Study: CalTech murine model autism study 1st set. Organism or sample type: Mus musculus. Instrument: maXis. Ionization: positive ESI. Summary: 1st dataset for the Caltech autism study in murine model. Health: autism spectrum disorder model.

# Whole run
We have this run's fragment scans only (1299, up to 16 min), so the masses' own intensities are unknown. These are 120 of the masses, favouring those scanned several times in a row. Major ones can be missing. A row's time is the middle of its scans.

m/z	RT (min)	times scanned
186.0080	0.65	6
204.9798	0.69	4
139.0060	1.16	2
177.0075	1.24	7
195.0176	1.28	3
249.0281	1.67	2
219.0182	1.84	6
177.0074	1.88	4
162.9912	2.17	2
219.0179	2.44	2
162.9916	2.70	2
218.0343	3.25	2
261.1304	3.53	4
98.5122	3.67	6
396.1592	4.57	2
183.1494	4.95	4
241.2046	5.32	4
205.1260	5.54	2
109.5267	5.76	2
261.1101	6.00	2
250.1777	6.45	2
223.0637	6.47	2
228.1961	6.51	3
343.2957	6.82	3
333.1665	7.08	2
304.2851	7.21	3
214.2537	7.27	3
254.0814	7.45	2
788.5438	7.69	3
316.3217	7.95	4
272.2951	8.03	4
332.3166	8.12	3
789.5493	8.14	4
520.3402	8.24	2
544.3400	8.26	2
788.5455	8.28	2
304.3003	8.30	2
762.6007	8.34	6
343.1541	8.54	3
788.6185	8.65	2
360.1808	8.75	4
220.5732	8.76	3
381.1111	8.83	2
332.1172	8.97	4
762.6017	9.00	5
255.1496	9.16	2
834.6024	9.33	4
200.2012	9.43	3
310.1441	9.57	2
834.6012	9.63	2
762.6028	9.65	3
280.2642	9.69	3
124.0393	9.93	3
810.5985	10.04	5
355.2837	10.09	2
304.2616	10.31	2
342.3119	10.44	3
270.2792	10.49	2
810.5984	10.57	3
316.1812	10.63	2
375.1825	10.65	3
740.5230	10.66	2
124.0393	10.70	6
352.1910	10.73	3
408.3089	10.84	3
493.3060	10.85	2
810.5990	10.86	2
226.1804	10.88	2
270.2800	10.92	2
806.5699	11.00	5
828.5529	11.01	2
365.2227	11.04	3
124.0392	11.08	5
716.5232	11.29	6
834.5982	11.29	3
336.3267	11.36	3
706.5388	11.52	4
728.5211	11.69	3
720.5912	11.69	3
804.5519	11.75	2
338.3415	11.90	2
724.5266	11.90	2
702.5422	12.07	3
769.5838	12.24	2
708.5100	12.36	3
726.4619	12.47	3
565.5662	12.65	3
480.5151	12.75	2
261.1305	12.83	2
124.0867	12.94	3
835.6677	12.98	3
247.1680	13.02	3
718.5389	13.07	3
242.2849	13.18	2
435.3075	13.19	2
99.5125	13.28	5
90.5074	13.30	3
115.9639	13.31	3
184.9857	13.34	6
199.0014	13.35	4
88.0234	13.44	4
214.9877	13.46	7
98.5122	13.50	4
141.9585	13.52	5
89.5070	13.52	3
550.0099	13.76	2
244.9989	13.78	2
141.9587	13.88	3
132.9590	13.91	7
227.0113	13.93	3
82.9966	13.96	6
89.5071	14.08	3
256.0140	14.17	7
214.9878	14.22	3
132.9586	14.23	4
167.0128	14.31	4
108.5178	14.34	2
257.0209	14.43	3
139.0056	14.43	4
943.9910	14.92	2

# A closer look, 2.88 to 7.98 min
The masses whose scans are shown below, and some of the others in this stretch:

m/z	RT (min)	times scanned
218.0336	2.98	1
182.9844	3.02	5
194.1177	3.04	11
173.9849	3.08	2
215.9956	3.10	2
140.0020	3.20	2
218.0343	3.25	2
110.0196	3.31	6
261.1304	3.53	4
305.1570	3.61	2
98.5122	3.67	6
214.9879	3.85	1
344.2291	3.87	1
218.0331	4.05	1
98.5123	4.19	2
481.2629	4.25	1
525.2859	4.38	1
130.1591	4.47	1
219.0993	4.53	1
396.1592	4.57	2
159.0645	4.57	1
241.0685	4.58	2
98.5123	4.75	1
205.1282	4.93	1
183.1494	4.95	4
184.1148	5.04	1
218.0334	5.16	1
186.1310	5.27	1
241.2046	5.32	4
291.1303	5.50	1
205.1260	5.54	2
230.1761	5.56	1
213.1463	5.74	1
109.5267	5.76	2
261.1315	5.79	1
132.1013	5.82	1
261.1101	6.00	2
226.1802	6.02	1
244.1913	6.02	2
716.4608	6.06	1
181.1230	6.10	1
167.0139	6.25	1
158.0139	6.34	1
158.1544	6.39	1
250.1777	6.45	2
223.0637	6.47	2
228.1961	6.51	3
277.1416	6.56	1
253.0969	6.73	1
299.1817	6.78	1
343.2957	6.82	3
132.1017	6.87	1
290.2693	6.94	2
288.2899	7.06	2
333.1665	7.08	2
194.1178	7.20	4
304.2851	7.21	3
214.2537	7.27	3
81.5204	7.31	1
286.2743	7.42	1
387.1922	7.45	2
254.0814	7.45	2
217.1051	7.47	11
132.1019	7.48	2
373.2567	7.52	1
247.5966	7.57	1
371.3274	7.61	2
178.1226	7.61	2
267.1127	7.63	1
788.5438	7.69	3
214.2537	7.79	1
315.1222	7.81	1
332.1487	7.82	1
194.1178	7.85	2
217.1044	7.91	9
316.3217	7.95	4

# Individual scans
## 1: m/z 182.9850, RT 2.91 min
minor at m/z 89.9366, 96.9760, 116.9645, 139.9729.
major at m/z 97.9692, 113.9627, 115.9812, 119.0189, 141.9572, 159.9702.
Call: Reads as inorganic or metal-containing ion. Estimated probability 0.80.

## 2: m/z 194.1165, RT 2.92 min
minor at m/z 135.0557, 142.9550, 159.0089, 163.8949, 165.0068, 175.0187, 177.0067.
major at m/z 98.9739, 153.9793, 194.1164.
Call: Ion formula probably C11H16NO2+. This scan alone may not settle the call.

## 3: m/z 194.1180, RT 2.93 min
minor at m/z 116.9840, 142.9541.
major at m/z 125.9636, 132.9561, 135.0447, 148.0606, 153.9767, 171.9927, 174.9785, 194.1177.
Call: Ion formula probably C11H16NO2+. Some main peaks are unassigned, so the spectrum may be mixed.

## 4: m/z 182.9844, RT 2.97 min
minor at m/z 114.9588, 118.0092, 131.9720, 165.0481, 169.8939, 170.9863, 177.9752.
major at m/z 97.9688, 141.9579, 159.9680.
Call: Reads as inorganic or metal-containing ion. Estimated probability 0.80.

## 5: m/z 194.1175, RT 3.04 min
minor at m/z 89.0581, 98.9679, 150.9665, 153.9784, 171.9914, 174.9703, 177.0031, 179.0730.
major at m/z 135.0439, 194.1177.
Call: Ion formula probably C11H16NO2+.

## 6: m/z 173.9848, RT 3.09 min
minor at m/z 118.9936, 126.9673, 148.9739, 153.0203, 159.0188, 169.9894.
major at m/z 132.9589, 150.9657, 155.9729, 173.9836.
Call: Reads as inorganic or metal-containing ion. Estimated probability 0.80.

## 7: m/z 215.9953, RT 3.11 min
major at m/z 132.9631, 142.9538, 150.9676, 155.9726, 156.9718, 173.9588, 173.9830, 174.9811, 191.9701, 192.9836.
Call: Reads as inorganic or metal-containing ion. This scan alone may not settle the call. Estimated probability 0.78.

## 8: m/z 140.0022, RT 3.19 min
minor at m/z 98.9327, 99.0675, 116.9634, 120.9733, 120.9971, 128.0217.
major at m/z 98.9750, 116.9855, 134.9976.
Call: Reads as inorganic or metal-containing ion. Estimated probability 0.80.

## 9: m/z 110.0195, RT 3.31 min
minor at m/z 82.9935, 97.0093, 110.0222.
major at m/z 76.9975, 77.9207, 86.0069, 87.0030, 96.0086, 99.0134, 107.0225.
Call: Reads as inorganic or metal-containing ion. Estimated probability 0.81.

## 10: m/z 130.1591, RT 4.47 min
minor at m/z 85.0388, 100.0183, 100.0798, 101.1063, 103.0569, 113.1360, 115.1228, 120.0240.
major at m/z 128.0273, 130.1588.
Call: Ion formula probably C8H20N+.

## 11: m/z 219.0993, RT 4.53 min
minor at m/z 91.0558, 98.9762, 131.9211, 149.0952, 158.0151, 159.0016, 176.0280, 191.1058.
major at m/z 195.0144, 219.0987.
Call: Ion formula probably C11H16NaO3+. This ion alone may not settle the call.

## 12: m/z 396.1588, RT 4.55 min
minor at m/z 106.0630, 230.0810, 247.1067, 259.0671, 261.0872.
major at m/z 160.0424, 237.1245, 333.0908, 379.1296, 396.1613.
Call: Precursor loses NH3 to 379.1296. Tentative formulas, best first: C18H26N3O5S+ 0.74. Assuming C18H26N3O5S+: fragment formulas: 379.1296 C18H23N2O5S+, 333.0908 C16H17N2O4S+, 261.0872 C13H13N2O4+, 247.1067 C13H15N2O3+, 237.1245 C9H21N2O3S+, 160.0424 C6H10NO2S+. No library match.

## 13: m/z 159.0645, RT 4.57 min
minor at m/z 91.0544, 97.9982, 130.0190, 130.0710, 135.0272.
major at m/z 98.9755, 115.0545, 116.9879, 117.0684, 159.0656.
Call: Formula: undetermined. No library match.

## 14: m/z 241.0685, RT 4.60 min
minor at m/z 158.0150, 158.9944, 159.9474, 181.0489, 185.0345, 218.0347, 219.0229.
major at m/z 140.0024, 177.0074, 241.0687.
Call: Ion formula probably C9H14NaO6+. This scan alone may not settle the call.

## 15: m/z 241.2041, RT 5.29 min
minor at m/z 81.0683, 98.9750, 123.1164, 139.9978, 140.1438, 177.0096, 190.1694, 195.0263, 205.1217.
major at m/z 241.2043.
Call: Formula: undetermined. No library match.

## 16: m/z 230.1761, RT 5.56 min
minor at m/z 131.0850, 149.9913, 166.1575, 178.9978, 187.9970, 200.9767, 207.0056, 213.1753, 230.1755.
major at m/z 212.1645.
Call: Ion formula probably C12H24NO3+. Estimated probability 0.71.
Peaks: 131.0850 C10H11+; 166.1575 C11H20N+; 212.1645 C12H22NO2+; 230.1755 C12H24NO3+ (precursor)

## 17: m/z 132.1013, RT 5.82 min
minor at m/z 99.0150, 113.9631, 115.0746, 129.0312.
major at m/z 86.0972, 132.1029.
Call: C6H14NO2+; most likely C6H13NO2 as [M+H]+. No structure assigned. Estimated probability 0.95. Class: Carboxylic acids and derivatives.
Peaks: 86.0972 C5H12N+; 115.0746 C6H11O2+; 132.1029 C6H14NO2+ (precursor)
Candidates for C6H13NO2 [M+H]+, with the chance of each: Isoleucine, CCC(C)C(N)C(=O)O (0.15); Leucine, CC(C)CC(N)C(=O)O (0.04); (2-amino-3-methylbutan-2-yl) formate, CC(C)C(C)(N)OC=O (0.03); none of these (0.78)

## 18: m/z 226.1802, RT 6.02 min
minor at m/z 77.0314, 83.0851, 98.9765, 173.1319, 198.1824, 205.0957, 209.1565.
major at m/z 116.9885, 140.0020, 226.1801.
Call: Ion formula probably C13H24NO2+.

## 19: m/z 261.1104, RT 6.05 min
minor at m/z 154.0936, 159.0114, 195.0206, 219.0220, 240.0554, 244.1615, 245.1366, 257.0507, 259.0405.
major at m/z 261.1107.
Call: Formula: undetermined. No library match.

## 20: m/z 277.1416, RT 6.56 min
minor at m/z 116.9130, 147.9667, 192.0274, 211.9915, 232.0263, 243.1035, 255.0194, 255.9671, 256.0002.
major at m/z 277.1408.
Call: Ion formula probably C14H22NaO4+. This ion alone may not settle the call.

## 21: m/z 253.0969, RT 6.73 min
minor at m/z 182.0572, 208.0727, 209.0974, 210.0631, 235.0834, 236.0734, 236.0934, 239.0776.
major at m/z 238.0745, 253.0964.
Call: Tentative formulas, best first: C15H13N2O2+ 0.58. Top candidate: [M+H]+ of C15H12N2O2. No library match.

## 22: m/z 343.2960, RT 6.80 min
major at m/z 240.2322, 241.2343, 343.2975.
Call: Ion formula C19H39N2O3+; adduct and structure open. Estimated probability 1.00. Class: Carboxylic acids and derivatives.
Peaks: 240.2322 C15H30NO+; 343.2975 C19H39N2O3+ (precursor)

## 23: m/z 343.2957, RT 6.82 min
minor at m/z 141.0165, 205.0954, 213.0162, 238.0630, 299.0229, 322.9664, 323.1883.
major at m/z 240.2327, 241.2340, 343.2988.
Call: Ion formula C19H39N2O3+; adduct and structure open. Estimated probability 0.94. Class: Carboxylic acids and derivatives.
Peaks: 240.2327 C15H30NO+

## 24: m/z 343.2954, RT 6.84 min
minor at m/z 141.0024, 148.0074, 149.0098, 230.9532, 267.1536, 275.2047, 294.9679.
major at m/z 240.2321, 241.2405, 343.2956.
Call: Ion formula C19H39N2O3+; adduct and structure open. Estimated probability 0.90. Class: Carboxylic acids and derivatives.
Peaks: 240.2321 C15H30NO+; 343.2956 C19H39N2O3+ (precursor)

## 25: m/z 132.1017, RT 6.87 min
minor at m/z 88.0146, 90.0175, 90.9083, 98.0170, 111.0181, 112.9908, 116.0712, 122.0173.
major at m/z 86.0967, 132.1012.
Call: C6H14NO2+; most likely C6H13NO2 as [M+H]+. No structure assigned. Estimated probability 0.95. Class: Carboxylic acids and derivatives.
Peaks: 86.0967 C5H12N+; 116.0712 C5H10NO2+; 132.1012 C6H14NO2+ (precursor)
Candidates for C6H13NO2 [M+H]+, with the chance of each: Isoleucine, CCC(C)C(N)C(=O)O (0.05); Leucine, CC(C)CC(N)C(=O)O (0.05); none of these (0.90)

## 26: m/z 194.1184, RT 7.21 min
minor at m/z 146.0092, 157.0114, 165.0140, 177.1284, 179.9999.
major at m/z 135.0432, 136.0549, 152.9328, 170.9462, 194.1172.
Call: Ion formula probably C11H16NO2+. This scan alone may not settle the call.

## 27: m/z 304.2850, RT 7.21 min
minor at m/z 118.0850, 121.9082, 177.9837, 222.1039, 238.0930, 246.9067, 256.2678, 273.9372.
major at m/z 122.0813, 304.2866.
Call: Formula: undetermined. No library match.

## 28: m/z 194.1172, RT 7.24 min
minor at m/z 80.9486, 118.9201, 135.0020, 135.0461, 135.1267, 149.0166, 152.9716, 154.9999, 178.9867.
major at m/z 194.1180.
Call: Ion formula probably C11H16NO2+.

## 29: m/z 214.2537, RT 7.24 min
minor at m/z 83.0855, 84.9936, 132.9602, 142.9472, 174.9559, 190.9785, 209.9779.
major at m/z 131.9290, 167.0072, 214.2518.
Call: Ion formula probably C14H32N+. This scan alone may not settle the call.

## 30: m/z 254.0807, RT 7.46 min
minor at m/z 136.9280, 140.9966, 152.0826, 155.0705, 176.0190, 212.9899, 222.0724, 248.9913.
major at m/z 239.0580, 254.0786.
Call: Formula: undetermined. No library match.

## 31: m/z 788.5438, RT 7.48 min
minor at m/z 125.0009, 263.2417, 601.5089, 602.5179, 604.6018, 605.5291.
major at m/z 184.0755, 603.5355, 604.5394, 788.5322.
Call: Lipid: PS 36:2 (C42H78NO10P, [M+H]+).
Peaks: 603.5355 C39H71O4+; 604.5394 C35H75NO4P+; 604.6018 C40H78NO2+; 788.5322 C42H79NO10P+ (precursor)

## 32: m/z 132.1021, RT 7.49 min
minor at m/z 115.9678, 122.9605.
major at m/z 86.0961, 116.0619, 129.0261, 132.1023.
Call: C6H14NO2+; most likely C6H13NO2 as [M+H]+. No structure assigned. Estimated probability 0.98. Class: Carboxylic acids and derivatives.
Peaks: 86.0961 C5H12N+; 132.1023 C6H14NO2+ (precursor)

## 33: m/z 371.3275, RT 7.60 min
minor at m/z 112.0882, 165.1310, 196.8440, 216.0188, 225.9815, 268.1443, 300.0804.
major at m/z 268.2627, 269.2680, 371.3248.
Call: Ion formula probably C21H43N2O3+. This scan alone may not settle the call. Estimated probability 0.82.
Peaks: 268.2627 C17H34NO+; 371.3248 C21H43N2O3+ (precursor)

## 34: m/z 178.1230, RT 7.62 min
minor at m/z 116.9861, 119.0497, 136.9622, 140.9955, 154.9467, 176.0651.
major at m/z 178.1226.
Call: Ion formula probably C11H16NO+. This scan alone may not settle the call.

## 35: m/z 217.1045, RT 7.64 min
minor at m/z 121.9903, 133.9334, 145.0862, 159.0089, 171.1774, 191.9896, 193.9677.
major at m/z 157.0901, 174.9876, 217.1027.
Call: Formula: undetermined. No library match.

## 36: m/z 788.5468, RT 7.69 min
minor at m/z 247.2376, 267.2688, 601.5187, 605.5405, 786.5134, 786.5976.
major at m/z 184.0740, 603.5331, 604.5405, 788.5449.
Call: Fragments are those of a phosphatidylserine. Mass fits PS 36:2, C42H78NO10P, as [M+H]+.
Peaks: 267.2688 C18H35O+; 601.5187 C39H69O4+; 603.5331 C39H71O4+; 604.5405 C35H75NO4P+; 788.5449 C42H79NO10P+ (precursor)

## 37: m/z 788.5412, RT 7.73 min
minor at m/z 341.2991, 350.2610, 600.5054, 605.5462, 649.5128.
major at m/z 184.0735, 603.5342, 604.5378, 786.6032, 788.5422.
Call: C42H79NO10P+; most likely C42H78NO10P as [M+H]+. No structure assigned. Estimated probability 0.94. Class: Glycerophospholipids.
Peaks: 184.0735 C5H15NO4P+; 600.5054 C35H71NO4P+; 603.5342 C39H71O4+; 604.5378 C35H75NO4P+; 605.5462 C39H73O4+; 649.5128 C36H74O7P+; 788.5422 C42H79NO10P+ (precursor)

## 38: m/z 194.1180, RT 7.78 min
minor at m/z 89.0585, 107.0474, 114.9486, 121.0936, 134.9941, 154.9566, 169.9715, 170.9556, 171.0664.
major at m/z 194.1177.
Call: Ion formula probably C11H16NO2+. This scan alone may not settle the call.

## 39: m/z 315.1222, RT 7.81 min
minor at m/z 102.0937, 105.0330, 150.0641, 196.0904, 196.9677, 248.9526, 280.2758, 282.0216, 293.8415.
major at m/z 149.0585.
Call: [M+H]+ of C18H18O5; best candidate, uncertain: Diethylene glycol dibenzoate, O=C(OCCOCCOC(=O)c1ccccc1)c1ccccc1. Estimated probability 0.56.
Peaks: 105.0330 C7H5O+; 149.0585 C9H9O2+
Candidates for C18H18O5 [M+H]+, with the chance of each: Diethylene glycol dibenzoate, O=C(OCCOCCOC(=O)c1ccccc1)c1ccccc1 (0.56); 3-(3,4-dimethoxyphenyl)-7-methoxy-2,3-dihydrochromen-4-one, COc1ccc2c(c1)OCC(c1ccc(OC)c(OC)c1)C2=O (0.03); none of these (0.41)

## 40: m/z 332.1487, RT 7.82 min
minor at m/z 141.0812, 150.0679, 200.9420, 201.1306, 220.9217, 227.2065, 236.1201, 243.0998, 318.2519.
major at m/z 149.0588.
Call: Appears at about the same time as scan 39, and the two masses fit one molecule, C18H18O5, as [M+H]+ there and [M+NH4]+ here. That would make the ion C18H22NO5+.
Peaks: 149.0588 C9H9O2+; 243.0998 C15H15O3+

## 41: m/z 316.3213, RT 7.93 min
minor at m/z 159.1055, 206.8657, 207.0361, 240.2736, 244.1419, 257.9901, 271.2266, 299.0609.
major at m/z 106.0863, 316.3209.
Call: Ion formula probably C19H42NO2+.

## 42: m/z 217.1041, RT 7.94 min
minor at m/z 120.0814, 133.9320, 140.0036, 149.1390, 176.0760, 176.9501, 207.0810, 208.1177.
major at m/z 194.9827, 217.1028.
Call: Formula: undetermined. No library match.

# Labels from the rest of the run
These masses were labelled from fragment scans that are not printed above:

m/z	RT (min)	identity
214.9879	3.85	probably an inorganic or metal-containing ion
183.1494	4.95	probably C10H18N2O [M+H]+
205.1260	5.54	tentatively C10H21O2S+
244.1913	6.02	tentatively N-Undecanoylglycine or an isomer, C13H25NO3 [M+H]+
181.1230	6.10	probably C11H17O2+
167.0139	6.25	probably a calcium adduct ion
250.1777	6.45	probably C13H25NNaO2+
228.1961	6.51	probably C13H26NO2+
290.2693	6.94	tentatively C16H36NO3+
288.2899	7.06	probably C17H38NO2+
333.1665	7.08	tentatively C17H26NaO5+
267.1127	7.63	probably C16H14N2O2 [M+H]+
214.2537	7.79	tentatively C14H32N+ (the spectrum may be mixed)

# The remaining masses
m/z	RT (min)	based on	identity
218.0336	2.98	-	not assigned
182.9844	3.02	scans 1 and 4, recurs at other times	probably an inorganic or metal-containing ion (perhaps background, or a peak's tail)
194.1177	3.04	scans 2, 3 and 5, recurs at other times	tentatively C11H16NO2+ (perhaps background, or a peak's tail)
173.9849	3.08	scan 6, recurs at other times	probably an inorganic or metal-containing ion (perhaps background, or a peak's tail)
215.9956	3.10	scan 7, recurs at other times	probably an inorganic or metal-containing ion (perhaps background, or a peak's tail)
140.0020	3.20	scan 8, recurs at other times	probably an inorganic or metal-containing ion (perhaps background, or a peak's tail)
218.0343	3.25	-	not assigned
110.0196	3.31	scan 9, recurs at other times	probably an inorganic or metal-containing ion (perhaps background, or a peak's tail)
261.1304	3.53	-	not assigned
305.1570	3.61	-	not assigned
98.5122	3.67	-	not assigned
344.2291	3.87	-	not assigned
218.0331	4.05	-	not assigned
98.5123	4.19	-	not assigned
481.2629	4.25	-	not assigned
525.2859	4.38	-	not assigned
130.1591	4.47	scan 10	tentatively C8H20N+
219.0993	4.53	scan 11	tentatively C11H16NaO3+
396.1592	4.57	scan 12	not assigned
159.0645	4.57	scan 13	not assigned
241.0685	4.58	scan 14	tentatively C9H14NaO6+
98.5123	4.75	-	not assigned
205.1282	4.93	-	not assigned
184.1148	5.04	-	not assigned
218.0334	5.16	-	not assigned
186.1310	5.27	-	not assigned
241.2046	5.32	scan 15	not assigned
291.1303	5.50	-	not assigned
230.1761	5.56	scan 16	tentatively C12H24NO3+
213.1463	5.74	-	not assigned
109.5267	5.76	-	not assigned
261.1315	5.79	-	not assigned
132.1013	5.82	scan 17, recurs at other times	probably C6H13NO2 [M+H]+ (perhaps background, or a peak's tail)
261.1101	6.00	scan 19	not assigned
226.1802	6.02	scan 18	tentatively C13H24NO2+
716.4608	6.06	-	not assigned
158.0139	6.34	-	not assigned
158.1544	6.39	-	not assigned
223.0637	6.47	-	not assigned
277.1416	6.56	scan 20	tentatively C14H22NaO4+
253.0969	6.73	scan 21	not assigned
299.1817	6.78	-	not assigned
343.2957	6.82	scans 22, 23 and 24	C19H39N2O3+
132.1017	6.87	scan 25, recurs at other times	probably C6H13NO2 [M+H]+ (perhaps background, or a peak's tail)
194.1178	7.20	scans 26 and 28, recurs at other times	tentatively C11H16NO2+ (perhaps background, or a peak's tail)
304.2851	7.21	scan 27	not assigned
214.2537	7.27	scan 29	tentatively C14H32N+
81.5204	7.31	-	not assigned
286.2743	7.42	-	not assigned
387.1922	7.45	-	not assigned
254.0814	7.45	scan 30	not assigned
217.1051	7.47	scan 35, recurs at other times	not assigned (perhaps background, or a peak's tail)
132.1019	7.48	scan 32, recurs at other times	probably C6H13NO2 [M+H]+ (perhaps background, or a peak's tail)
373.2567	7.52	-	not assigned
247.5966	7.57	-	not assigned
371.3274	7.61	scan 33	tentatively C21H43N2O3+
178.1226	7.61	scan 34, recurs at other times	tentatively C11H16NO+ (perhaps background, or a peak's tail)
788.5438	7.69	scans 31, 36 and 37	PS 36:2, C42H78NO10P [M+H]+
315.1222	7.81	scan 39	tentatively Diethylene glycol dibenzoate, C18H18O5 [M+H]+, usually a lab contaminant
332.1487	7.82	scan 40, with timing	probably [M+NH4]+ of the molecule that gives 315.1222 (tentatively Diethylene glycol dibenzoate), usually a lab contaminant
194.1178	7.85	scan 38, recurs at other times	tentatively C11H16NO2+ (perhaps background, or a peak's tail)
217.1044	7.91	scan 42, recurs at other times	not assigned (perhaps background, or a peak's tail)
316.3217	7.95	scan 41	tentatively C19H42NO2+

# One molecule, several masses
- At 7.81 min, 2 masses probably come from one molecule, tentatively Diethylene glycol dibenzoate (C18H18O5), usually a lab contaminant: 315.1222 [M+H]+ and 332.1487 [M+NH4]+.